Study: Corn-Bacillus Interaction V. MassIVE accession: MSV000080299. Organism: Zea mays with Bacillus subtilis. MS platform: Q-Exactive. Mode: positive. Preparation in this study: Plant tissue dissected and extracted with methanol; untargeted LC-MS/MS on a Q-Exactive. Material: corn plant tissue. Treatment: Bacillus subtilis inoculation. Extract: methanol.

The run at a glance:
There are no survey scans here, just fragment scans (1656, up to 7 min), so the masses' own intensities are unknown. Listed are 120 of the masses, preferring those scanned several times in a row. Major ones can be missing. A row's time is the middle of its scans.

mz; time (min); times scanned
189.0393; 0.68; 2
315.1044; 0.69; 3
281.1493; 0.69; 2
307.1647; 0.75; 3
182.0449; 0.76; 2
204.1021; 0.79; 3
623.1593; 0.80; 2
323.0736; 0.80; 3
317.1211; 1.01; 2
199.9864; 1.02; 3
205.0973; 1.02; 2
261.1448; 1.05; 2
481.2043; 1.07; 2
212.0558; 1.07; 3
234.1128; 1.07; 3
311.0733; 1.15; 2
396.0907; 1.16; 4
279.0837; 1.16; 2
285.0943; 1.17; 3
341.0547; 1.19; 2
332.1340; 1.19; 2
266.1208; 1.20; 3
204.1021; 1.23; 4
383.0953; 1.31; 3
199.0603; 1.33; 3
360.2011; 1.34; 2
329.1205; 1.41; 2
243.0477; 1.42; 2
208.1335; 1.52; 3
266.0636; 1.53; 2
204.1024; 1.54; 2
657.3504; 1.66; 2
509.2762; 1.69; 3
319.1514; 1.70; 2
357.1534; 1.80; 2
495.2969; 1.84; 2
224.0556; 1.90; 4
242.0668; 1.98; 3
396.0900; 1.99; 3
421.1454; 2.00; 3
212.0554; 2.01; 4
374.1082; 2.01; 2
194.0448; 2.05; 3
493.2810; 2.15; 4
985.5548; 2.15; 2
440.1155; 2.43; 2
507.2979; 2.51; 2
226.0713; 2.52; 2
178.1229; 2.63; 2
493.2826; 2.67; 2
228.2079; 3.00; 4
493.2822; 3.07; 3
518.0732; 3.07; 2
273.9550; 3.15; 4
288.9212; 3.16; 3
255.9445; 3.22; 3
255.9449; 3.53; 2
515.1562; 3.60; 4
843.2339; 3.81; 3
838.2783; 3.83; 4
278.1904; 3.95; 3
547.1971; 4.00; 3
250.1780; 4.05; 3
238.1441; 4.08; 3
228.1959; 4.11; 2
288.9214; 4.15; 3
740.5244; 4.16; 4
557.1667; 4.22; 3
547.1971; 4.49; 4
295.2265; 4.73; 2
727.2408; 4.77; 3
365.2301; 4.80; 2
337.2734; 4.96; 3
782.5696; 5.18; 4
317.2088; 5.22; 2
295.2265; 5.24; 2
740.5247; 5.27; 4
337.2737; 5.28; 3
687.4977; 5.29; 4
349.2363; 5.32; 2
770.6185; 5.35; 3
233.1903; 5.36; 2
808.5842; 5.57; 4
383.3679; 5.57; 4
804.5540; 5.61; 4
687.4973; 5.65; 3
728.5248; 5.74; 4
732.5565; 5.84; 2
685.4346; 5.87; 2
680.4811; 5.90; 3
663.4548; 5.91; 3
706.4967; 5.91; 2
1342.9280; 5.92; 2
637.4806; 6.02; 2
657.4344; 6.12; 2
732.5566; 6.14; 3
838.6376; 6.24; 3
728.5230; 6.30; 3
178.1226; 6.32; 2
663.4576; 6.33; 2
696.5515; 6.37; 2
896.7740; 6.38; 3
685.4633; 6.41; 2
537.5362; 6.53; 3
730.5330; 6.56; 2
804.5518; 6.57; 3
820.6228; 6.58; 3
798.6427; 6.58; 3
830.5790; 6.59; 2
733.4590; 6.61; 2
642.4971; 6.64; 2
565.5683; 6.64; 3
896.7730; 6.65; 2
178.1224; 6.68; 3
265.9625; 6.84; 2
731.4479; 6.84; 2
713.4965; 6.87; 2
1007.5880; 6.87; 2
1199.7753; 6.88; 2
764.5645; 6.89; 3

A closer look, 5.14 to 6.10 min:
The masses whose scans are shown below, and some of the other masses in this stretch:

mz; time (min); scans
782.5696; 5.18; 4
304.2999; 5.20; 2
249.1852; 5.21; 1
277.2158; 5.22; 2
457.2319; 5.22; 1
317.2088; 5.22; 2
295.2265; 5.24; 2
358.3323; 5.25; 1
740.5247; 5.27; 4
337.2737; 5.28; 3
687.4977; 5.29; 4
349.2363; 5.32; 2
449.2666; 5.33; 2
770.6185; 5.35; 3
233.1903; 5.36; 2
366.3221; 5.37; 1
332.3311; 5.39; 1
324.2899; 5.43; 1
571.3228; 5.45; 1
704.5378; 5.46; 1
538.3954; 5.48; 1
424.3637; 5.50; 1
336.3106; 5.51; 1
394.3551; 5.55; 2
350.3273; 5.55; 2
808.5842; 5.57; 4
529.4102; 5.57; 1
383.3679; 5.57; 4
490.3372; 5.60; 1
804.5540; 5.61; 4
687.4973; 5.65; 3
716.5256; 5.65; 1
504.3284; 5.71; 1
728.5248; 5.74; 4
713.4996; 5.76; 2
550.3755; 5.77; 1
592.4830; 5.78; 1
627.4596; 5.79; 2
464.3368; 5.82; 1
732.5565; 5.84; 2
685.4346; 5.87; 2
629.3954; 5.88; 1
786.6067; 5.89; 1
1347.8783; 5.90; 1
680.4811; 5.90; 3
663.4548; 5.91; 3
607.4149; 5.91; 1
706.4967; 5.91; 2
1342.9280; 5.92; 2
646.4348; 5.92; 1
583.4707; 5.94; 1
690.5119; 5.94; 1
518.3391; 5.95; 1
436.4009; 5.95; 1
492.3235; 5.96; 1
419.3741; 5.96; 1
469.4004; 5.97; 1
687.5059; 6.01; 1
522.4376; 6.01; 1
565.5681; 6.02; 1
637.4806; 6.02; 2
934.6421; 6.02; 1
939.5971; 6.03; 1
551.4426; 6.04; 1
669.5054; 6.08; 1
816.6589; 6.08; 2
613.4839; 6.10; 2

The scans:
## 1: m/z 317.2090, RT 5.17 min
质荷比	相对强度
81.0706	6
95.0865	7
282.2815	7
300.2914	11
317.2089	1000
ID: Ion formula probably C18H30NaO3+. This scan alone may not settle the call.

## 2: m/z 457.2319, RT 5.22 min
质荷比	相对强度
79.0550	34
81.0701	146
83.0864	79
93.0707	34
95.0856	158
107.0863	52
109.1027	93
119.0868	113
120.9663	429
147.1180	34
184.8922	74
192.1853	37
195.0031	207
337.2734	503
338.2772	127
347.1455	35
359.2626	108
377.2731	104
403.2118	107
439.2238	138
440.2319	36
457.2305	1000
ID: Ion formula C21H39NaO7P+; adduct and structure open. This scan alone may not settle the call.

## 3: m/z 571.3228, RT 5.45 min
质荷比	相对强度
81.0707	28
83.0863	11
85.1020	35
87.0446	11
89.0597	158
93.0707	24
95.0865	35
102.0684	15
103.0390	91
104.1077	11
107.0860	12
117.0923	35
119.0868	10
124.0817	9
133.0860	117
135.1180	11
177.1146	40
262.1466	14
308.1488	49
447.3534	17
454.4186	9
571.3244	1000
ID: By mass alone: 133.0860 C6H13O3+, 107.0860 C8H11+, 104.1077 C5H14NO+, 103.0390 C4H7O3+, 89.0597 C4H9O2+.

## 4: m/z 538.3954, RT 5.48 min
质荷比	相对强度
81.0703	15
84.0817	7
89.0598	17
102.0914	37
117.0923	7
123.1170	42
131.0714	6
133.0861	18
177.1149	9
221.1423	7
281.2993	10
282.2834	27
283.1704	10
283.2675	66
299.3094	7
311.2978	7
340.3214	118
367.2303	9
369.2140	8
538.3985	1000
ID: By mass alone: 133.0861 C6H13O3+, 123.1170 C9H15+, 102.0914 C5H12NO+, 89.0598 C4H9O2+, 81.0703 C6H9+.

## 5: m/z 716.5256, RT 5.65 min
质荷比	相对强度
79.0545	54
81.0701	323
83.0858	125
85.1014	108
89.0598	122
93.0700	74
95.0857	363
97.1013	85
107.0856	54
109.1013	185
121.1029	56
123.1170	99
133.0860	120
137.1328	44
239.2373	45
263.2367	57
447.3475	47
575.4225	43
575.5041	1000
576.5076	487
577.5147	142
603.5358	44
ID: Fragment formulas: 575.5041 C37H67O4+, 109.1013 C8H13+, 95.0857 C7H11+, 81.0701 C6H9+. PE 34:2, C39H74NO8P, [M+H]+; phosphatidylethanolamine by its class-specific fragments.

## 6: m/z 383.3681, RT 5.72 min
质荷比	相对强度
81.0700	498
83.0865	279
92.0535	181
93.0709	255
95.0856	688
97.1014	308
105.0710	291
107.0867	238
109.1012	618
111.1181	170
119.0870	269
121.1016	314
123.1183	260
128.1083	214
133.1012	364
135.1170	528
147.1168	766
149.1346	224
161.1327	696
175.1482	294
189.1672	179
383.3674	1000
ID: Assigned ions: 161.1327 C12H17+, 147.1168 C11H15+, 109.1012 C8H13+, 95.0856 C7H11+. Ion formula C28H47+; adduct and structure open.
Possible structures (probability):
  Campesterol, CC(C)C(C)CCC(C)C1CCC2C3CC=C4CC(O)CCC4(C)C3CCC12C as [M+H-H2O]+ 0.26
  6alpha-hydroxycampestanol, CC(C)C(C)CCC(C)C1CCC2C3CC(O)C4CC(O)CCC4(C)C3CCC12C as [M+H-2H2O]+ 0.04
  none of these 0.70

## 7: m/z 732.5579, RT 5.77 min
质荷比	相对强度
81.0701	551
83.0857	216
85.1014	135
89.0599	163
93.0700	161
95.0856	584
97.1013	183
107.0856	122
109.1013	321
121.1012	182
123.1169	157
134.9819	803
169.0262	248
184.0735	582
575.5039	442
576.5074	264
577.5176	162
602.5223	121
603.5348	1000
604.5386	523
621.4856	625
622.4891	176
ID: Peaks explained: 621.4856 C34H70O7P+, 603.5348 C39H71O4+, 184.0735 C5H15NO4P+, 95.0856 C7H11+. phosphatidylcholine; PC 32:1; C40H78NO8P; [M+H]+.

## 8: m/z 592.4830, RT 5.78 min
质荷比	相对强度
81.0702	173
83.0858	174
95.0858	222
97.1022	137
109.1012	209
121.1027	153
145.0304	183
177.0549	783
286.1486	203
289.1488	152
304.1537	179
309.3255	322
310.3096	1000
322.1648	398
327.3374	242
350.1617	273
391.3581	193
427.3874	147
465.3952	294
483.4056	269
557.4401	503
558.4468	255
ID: By mass alone: 109.1012 C8H13+, 95.0858 C7H11+, 83.0858 C6H11+, 81.0702 C6H9+.

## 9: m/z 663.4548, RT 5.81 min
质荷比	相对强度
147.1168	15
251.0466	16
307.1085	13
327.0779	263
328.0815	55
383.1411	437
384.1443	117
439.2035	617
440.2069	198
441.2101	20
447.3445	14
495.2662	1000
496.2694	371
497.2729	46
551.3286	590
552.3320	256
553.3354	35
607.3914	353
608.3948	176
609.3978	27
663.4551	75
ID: Assigned ions: 551.3286 C34H48O4P+, 495.2662 C30H40O4P+, 439.2035 C26H32O4P+. Level 2: Tris(2,4-di-tert-butylphenyl)phosphate | C42H63O4P | [M+H]+ | c1cc(OP(=O)(Oc2ccc(C(C)(C)C)cc2C(C)(C)C)Oc2ccc(C(C)(C)C)cc2C(C)(C)C)c(C(C)(C)C)cc1C(C)(C)C

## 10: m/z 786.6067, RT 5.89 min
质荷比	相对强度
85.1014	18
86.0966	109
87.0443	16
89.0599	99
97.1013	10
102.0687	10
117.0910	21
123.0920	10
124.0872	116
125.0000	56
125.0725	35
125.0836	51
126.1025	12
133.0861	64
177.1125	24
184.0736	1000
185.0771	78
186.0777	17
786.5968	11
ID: By mass alone: 133.0861 C6H13O3+, 124.0872 C6H10N3+, 89.0599 C4H9O2+, 86.0966 C5H12N+.

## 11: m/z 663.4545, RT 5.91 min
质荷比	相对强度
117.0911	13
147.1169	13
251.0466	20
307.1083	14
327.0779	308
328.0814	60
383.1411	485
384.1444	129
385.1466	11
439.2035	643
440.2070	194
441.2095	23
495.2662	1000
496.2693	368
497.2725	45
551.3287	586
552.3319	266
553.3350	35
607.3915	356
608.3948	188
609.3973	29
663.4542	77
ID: Assigned product ions: 551.3287 C34H48O4P+, 495.2662 C30H40O4P+, 439.2035 C26H32O4P+. Tris(2,4-di-tert-butylphenyl)phosphate, C42H63O4P, [M+H]+, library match (level 2). SMILES CC(C)(C)c1ccc(OP(=O)(Oc2ccc(C(C)(C)C)cc2C(C)(C)C)Oc2ccc(C(C)(C)C)cc2C(C)(C)C)c(C(C)(C)C)c1

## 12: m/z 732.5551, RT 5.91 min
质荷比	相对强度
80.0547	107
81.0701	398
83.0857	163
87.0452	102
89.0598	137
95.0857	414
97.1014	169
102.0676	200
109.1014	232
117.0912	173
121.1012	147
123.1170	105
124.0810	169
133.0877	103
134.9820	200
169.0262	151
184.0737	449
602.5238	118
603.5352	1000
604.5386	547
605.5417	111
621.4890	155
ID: Peaks explained: 603.5352 C39H71O4+, 184.0737 C5H15NO4P+. Ion formula C40H79NO8P+; adduct and structure open.

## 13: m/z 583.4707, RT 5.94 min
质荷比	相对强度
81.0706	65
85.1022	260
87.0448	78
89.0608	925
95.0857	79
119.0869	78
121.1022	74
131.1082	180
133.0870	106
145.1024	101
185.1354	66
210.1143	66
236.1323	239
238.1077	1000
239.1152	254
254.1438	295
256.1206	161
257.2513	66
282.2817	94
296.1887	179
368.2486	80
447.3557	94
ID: By mass alone: 95.0857 C7H11+.

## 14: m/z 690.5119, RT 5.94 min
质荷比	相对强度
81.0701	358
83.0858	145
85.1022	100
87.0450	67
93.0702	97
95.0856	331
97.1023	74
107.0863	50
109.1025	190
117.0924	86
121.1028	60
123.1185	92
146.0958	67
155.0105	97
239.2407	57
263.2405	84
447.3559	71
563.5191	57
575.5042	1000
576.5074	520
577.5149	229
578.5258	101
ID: By mass alone: 95.0856 C7H11+, 93.0702 C7H9+, 83.0858 C6H11+, 81.0701 C6H9+.

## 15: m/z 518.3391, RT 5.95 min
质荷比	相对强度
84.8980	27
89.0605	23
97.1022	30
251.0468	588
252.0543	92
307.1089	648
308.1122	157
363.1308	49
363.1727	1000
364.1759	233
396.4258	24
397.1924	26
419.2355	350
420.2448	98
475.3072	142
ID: Peaks explained: 419.2355 C24H36O4P+, 363.1727 C20H28O4P+, 307.1089 C16H20O4P+, 251.0468 C12H12O4P+. Ion formula probably C30H49NO4P+.

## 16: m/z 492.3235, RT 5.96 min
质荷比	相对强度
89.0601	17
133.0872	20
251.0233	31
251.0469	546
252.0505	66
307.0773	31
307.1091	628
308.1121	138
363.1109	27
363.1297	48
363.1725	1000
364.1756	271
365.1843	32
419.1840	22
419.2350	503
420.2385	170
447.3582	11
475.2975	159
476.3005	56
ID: Precursor loses NH3 to 475.2975. Fragment formulas: 475.2975 C28H44O4P+, 419.2350 C24H36O4P+, 363.1725 C20H28O4P+, 307.1091 C16H20O4P+, 251.0469 C12H12O4P+. Tentatively bis(2,4-ditert-butylphenyl) hydrogen phosphate, CC(C)(C)c1ccc(OP(=O)(O)Oc2ccc(C(C)(C)C)cc2C(C)(C)C)c(C(C)(C)C)c1 (C28H43O4P, [M+NH4]+).
Possible structures for C28H43O4P [M+NH4]+ (probability):
  bis(2,4-ditert-butylphenyl) hydrogen phosphate, CC(C)(C)c1ccc(OP(=O)(O)Oc2ccc(C(C)(C)C)cc2C(C)(C)C)c(C(C)(C)C)c1 0.63
  bis(2,6-ditert-butylphenyl) hydrogen phosphate, CC(C)(C)c1cccc(C(C)(C)C)c1OP(=O)(O)Oc1c(C(C)(C)C)cccc1C(C)(C)C 0.04
  bis(3,5-ditert-butylphenyl) hydrogen phosphate, CC(C)(C)c1cc(OP(=O)(O)Oc2cc(C(C)(C)C)cc(C(C)(C)C)c2)cc(C(C)(C)C)c1 0.03
  none of these 0.30

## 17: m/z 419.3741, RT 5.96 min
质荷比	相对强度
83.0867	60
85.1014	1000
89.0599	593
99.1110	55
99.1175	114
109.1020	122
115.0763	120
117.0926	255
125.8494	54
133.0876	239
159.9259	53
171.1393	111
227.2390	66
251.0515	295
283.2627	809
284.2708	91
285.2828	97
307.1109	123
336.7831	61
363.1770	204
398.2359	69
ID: Assigned ions: 115.0763 C6H11O2+, 109.1020 C8H13+, 99.1175 C7H15+, 85.1014 C6H13+. Ion formula probably C24H51O5+.

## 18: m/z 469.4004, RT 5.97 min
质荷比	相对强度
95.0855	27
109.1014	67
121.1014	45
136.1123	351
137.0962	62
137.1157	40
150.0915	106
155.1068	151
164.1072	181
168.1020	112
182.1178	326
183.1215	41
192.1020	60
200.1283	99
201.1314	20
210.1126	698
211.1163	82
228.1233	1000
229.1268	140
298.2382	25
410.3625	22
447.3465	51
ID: Candidate ion formulas, none certain: C27H53N2O4+, score 0.57. Under C27H53N2O4+: fragments: 228.1233 C11H18NO4+, 210.1126 C11H16NO3+, 182.1178 C10H16NO2+, 164.1072 C10H14NO+, 155.1068 C9H15O2+, 136.1123 C9H14N+.

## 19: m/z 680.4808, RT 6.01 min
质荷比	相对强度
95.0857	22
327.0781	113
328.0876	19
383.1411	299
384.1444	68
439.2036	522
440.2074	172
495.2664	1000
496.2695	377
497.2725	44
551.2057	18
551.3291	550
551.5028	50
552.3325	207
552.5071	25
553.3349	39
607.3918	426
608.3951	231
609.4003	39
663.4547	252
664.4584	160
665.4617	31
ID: Comes out with scan 9, and the two masses fit one molecule, C42H63O4P, as [M+H]+ there and [M+NH4]+ here. Precursor loses NH3 to 663.4547. Fragment formulas: 551.3291 C34H48O4P+, 495.2664 C30H40O4P+, 439.2036 C26H32O4P+. [M+NH4]+ of C42H63O4P, probably Tris(2,4-di-tert-butylphenyl)phosphate, CC(C)(C)c1ccc(OP(=O)(Oc2ccc(C(C)(C)C)cc2C(C)(C)C)Oc2ccc(C(C)(C)C)cc2C(C)(C)C)c(C(C)(C)C)c1.
Possible structures for C42H63O4P [M+NH4]+ (probability):
  Tris(2,4-di-tert-butylphenyl)phosphate, CC(C)(C)c1ccc(OP(=O)(Oc2ccc(C(C)(C)C)cc2C(C)(C)C)Oc2ccc(C(C)(C)C)cc2C(C)(C)C)c(C(C)(C)C)c1 0.85
  none of these 0.15

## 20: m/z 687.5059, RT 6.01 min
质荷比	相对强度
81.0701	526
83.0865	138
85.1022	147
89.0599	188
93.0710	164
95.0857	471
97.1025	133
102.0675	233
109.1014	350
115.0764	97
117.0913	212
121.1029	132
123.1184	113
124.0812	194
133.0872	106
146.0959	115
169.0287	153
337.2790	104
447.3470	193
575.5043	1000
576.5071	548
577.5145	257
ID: By mass alone: 117.0913 C6H13O2+, 109.1014 C8H13+, 95.0857 C7H11+, 89.0599 C4H9O2+, 81.0701 C6H9+.

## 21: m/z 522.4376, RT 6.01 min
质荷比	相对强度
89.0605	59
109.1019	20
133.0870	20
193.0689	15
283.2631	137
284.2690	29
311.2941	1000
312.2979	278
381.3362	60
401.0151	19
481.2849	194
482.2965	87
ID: Ion formula C28H60NO7+; adduct and structure open. Much of the strong signal is not assigned to this ion.

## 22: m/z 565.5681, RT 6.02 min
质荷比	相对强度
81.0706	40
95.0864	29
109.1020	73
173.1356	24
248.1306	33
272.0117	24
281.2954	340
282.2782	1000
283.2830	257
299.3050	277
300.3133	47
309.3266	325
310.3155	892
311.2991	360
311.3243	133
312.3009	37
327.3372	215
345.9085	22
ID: Fragments: 327.3372 C20H43N2O+, 309.3266 C20H41N2+, 299.3050 C18H39N2O+, 281.2954 C18H37N2+, 109.1020 C8H13+. Ion formula C36H73N2O2+; adduct and structure open.

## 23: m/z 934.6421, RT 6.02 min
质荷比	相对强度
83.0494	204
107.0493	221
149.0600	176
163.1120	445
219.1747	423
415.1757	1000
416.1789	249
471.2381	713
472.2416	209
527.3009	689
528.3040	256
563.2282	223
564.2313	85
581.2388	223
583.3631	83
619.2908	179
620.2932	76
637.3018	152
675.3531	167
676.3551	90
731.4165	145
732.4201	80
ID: Fragments: 471.2381 C27H35O7+, 415.1757 C23H27O7+. [M+NH4]+ of C56H84O10, probably CC(C)(C)c1cc(CCC(=O)OCC(CO)(COC(=O)CCc2cc(C(C)(C)C)c(O)c(C(C)(C)C)c2)COC(=O)CCc2cc(C(C)(C)C)c(O)c(C(C)(C)C)c2)cc(C(C)(C)C)c1O.
Possible structures for C56H84O10 [M+NH4]+ (probability):
  CC(C)(C)c1cc(CCC(=O)OCC(CO)(COC(=O)CCc2cc(C(C)(C)C)c(O)c(C(C)(C)C)c2)COC(=O)CCc2cc(C(C)(C)C)c(O)c(C(C)(C)C)c2)cc(C(C)(C)C)c1O 0.75
  none of these 0.25

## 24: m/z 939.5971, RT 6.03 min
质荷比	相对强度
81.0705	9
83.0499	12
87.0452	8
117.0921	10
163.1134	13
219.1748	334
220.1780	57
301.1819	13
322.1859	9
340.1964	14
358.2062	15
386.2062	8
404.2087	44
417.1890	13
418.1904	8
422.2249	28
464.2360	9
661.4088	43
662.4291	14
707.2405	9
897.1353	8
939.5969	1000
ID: Elutes with scan 23, and the two masses fit one molecule, C56H84O10, as [M+NH4]+ there and [M+Na]+ here. That would make the ion C56H84NaO10+.
Possible structures for C56H84O10 [M+Na]+ (probability):
  CC(C)(C)c1cc(CCC(=O)OCC(CO)(COC(=O)CCc2cc(C(C)(C)C)c(O)c(C(C)(C)C)c2)COC(=O)CCc2cc(C(C)(C)C)c(O)c(C(C)(C)C)c2)cc(C(C)(C)C)c1O 0.34
  none of these 0.66

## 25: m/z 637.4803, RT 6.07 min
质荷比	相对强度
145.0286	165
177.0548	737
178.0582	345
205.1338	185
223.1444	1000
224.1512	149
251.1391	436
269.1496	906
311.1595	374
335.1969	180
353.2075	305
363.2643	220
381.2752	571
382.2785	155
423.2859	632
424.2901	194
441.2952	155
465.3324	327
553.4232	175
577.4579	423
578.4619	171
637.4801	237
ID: Precursor loses C2H4O2 to 577.4579.

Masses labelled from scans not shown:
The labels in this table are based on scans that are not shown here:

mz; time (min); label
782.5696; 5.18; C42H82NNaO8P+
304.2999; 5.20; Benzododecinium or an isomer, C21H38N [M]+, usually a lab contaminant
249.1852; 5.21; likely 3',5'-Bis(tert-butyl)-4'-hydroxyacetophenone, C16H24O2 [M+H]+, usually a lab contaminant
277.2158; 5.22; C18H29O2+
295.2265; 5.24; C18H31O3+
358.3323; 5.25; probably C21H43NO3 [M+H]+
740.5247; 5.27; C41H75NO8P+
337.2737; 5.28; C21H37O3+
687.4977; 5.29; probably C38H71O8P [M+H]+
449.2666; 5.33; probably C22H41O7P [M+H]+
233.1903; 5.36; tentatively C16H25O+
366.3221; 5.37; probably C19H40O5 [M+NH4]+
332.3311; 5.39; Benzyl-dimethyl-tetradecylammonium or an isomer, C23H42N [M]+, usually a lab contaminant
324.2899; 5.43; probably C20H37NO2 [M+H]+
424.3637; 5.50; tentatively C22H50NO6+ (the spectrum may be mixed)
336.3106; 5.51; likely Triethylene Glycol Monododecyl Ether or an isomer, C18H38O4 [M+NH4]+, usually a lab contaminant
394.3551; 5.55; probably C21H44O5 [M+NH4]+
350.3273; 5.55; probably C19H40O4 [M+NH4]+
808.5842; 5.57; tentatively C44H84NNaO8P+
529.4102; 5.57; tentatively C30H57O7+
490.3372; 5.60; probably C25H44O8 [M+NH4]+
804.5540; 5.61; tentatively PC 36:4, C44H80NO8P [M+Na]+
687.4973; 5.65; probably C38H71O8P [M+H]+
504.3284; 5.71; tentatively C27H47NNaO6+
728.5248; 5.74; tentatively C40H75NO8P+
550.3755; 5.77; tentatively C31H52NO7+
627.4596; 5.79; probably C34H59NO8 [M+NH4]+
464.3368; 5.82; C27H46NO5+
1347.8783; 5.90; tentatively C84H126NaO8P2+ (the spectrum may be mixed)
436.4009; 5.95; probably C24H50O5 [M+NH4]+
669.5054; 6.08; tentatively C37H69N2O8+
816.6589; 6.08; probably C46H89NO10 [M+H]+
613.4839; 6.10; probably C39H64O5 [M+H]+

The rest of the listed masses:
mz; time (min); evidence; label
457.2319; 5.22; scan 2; probably C21H39NaO7P+
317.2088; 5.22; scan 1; tentatively C18H30NaO3+
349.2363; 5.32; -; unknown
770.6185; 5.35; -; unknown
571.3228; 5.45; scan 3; unknown
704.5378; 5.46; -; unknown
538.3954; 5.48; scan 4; unknown
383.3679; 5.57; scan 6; C28H47+
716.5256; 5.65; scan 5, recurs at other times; PE 34:2, C39H74NO8P [M+H]+ (perhaps background, or a peak's tail)
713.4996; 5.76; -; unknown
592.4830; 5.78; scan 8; unknown
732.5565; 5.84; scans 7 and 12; PC 32:1, C40H78NO8P [M+H]+
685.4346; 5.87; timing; probably [M+Na]+ of the molecule that gives 663.4548 (putatively Tris(2,4-di-tert-butylphenyl)phosphate), usually a lab contaminant
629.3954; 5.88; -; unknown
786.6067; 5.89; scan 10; unknown
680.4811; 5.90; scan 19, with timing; probably [M+NH4]+ of the molecule that gives 663.4548 (putatively Tris(2,4-di-tert-butylphenyl)phosphate), usually a lab contaminant
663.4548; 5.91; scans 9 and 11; putatively Tris(2,4-di-tert-butylphenyl)phosphate, C42H63O4P [M+H]+, usually a lab contaminant
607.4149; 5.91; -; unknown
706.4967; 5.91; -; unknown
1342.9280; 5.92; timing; probably [2M+NH4]+ of the molecule that gives 663.4548 (putatively Tris(2,4-di-tert-butylphenyl)phosphate), usually a lab contaminant
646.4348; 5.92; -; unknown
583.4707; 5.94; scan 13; unknown
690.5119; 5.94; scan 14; unknown
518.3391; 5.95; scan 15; tentatively C30H49NO4P+
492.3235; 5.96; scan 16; tentatively bis(2,4-ditert-butylphenyl) hydrogen phosphate, C28H43O4P [M+NH4]+, usually a lab contaminant
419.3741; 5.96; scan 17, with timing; probably [M+H]+ of the molecule that gives 436.4009 (C24H50O5)
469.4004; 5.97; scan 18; unknown
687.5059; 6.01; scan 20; unknown
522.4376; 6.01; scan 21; probably C28H60NO7+ (the spectrum may be mixed)
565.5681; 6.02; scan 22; probably C36H73N2O2+
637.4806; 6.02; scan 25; unknown
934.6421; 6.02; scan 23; likely CC(C)(C)c1cc(CCC(=O)OCC(CO)(COC(=O)CCc2cc(C(C)(C)C)c(O)c(C(C)(C)C)c2)COC(=O)CCc2cc(C(C)(C)C)c(O)c(C(C)(C)C)c2)cc(C(C)(C)C)c1O, C56H84O10 [M+NH4]+, usually a lab contaminant
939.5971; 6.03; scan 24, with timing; probably [M+Na]+ of the molecule that gives 934.6421 (C56H84O10), usually a lab contaminant
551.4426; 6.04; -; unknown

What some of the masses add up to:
- At 5.91 min, 4 masses probably come from one molecule, putatively Tris(2,4-di-tert-butylphenyl)phosphate (C42H63O4P), usually a lab contaminant: 663.4548 [M+H]+, 685.4346 [M+Na]+, 680.4811 [M+NH4]+ and 1342.9280 [2M+NH4]+.
- At 5.95 min, 2 masses probably come from one molecule, C24H50O5: 436.4009 [M+NH4]+ and 419.3741 [M+H]+.
- At 6.02 min, 2 masses probably come from one molecule, likely CC(C)(C)c1cc(CCC(=O)OCC(CO)(COC(=O)CCc2cc(C(C)(C)C)c(O)c(C(C)(C)C)c2)COC(=O)CCc2cc(C(C)(C)C)c(O)c(C(C)(C)C)c2)cc(C(C)(C)C)c1O (C56H84O10), usually a lab contaminant: 934.6421 [M+NH4]+ and 939.5971 [M+Na]+.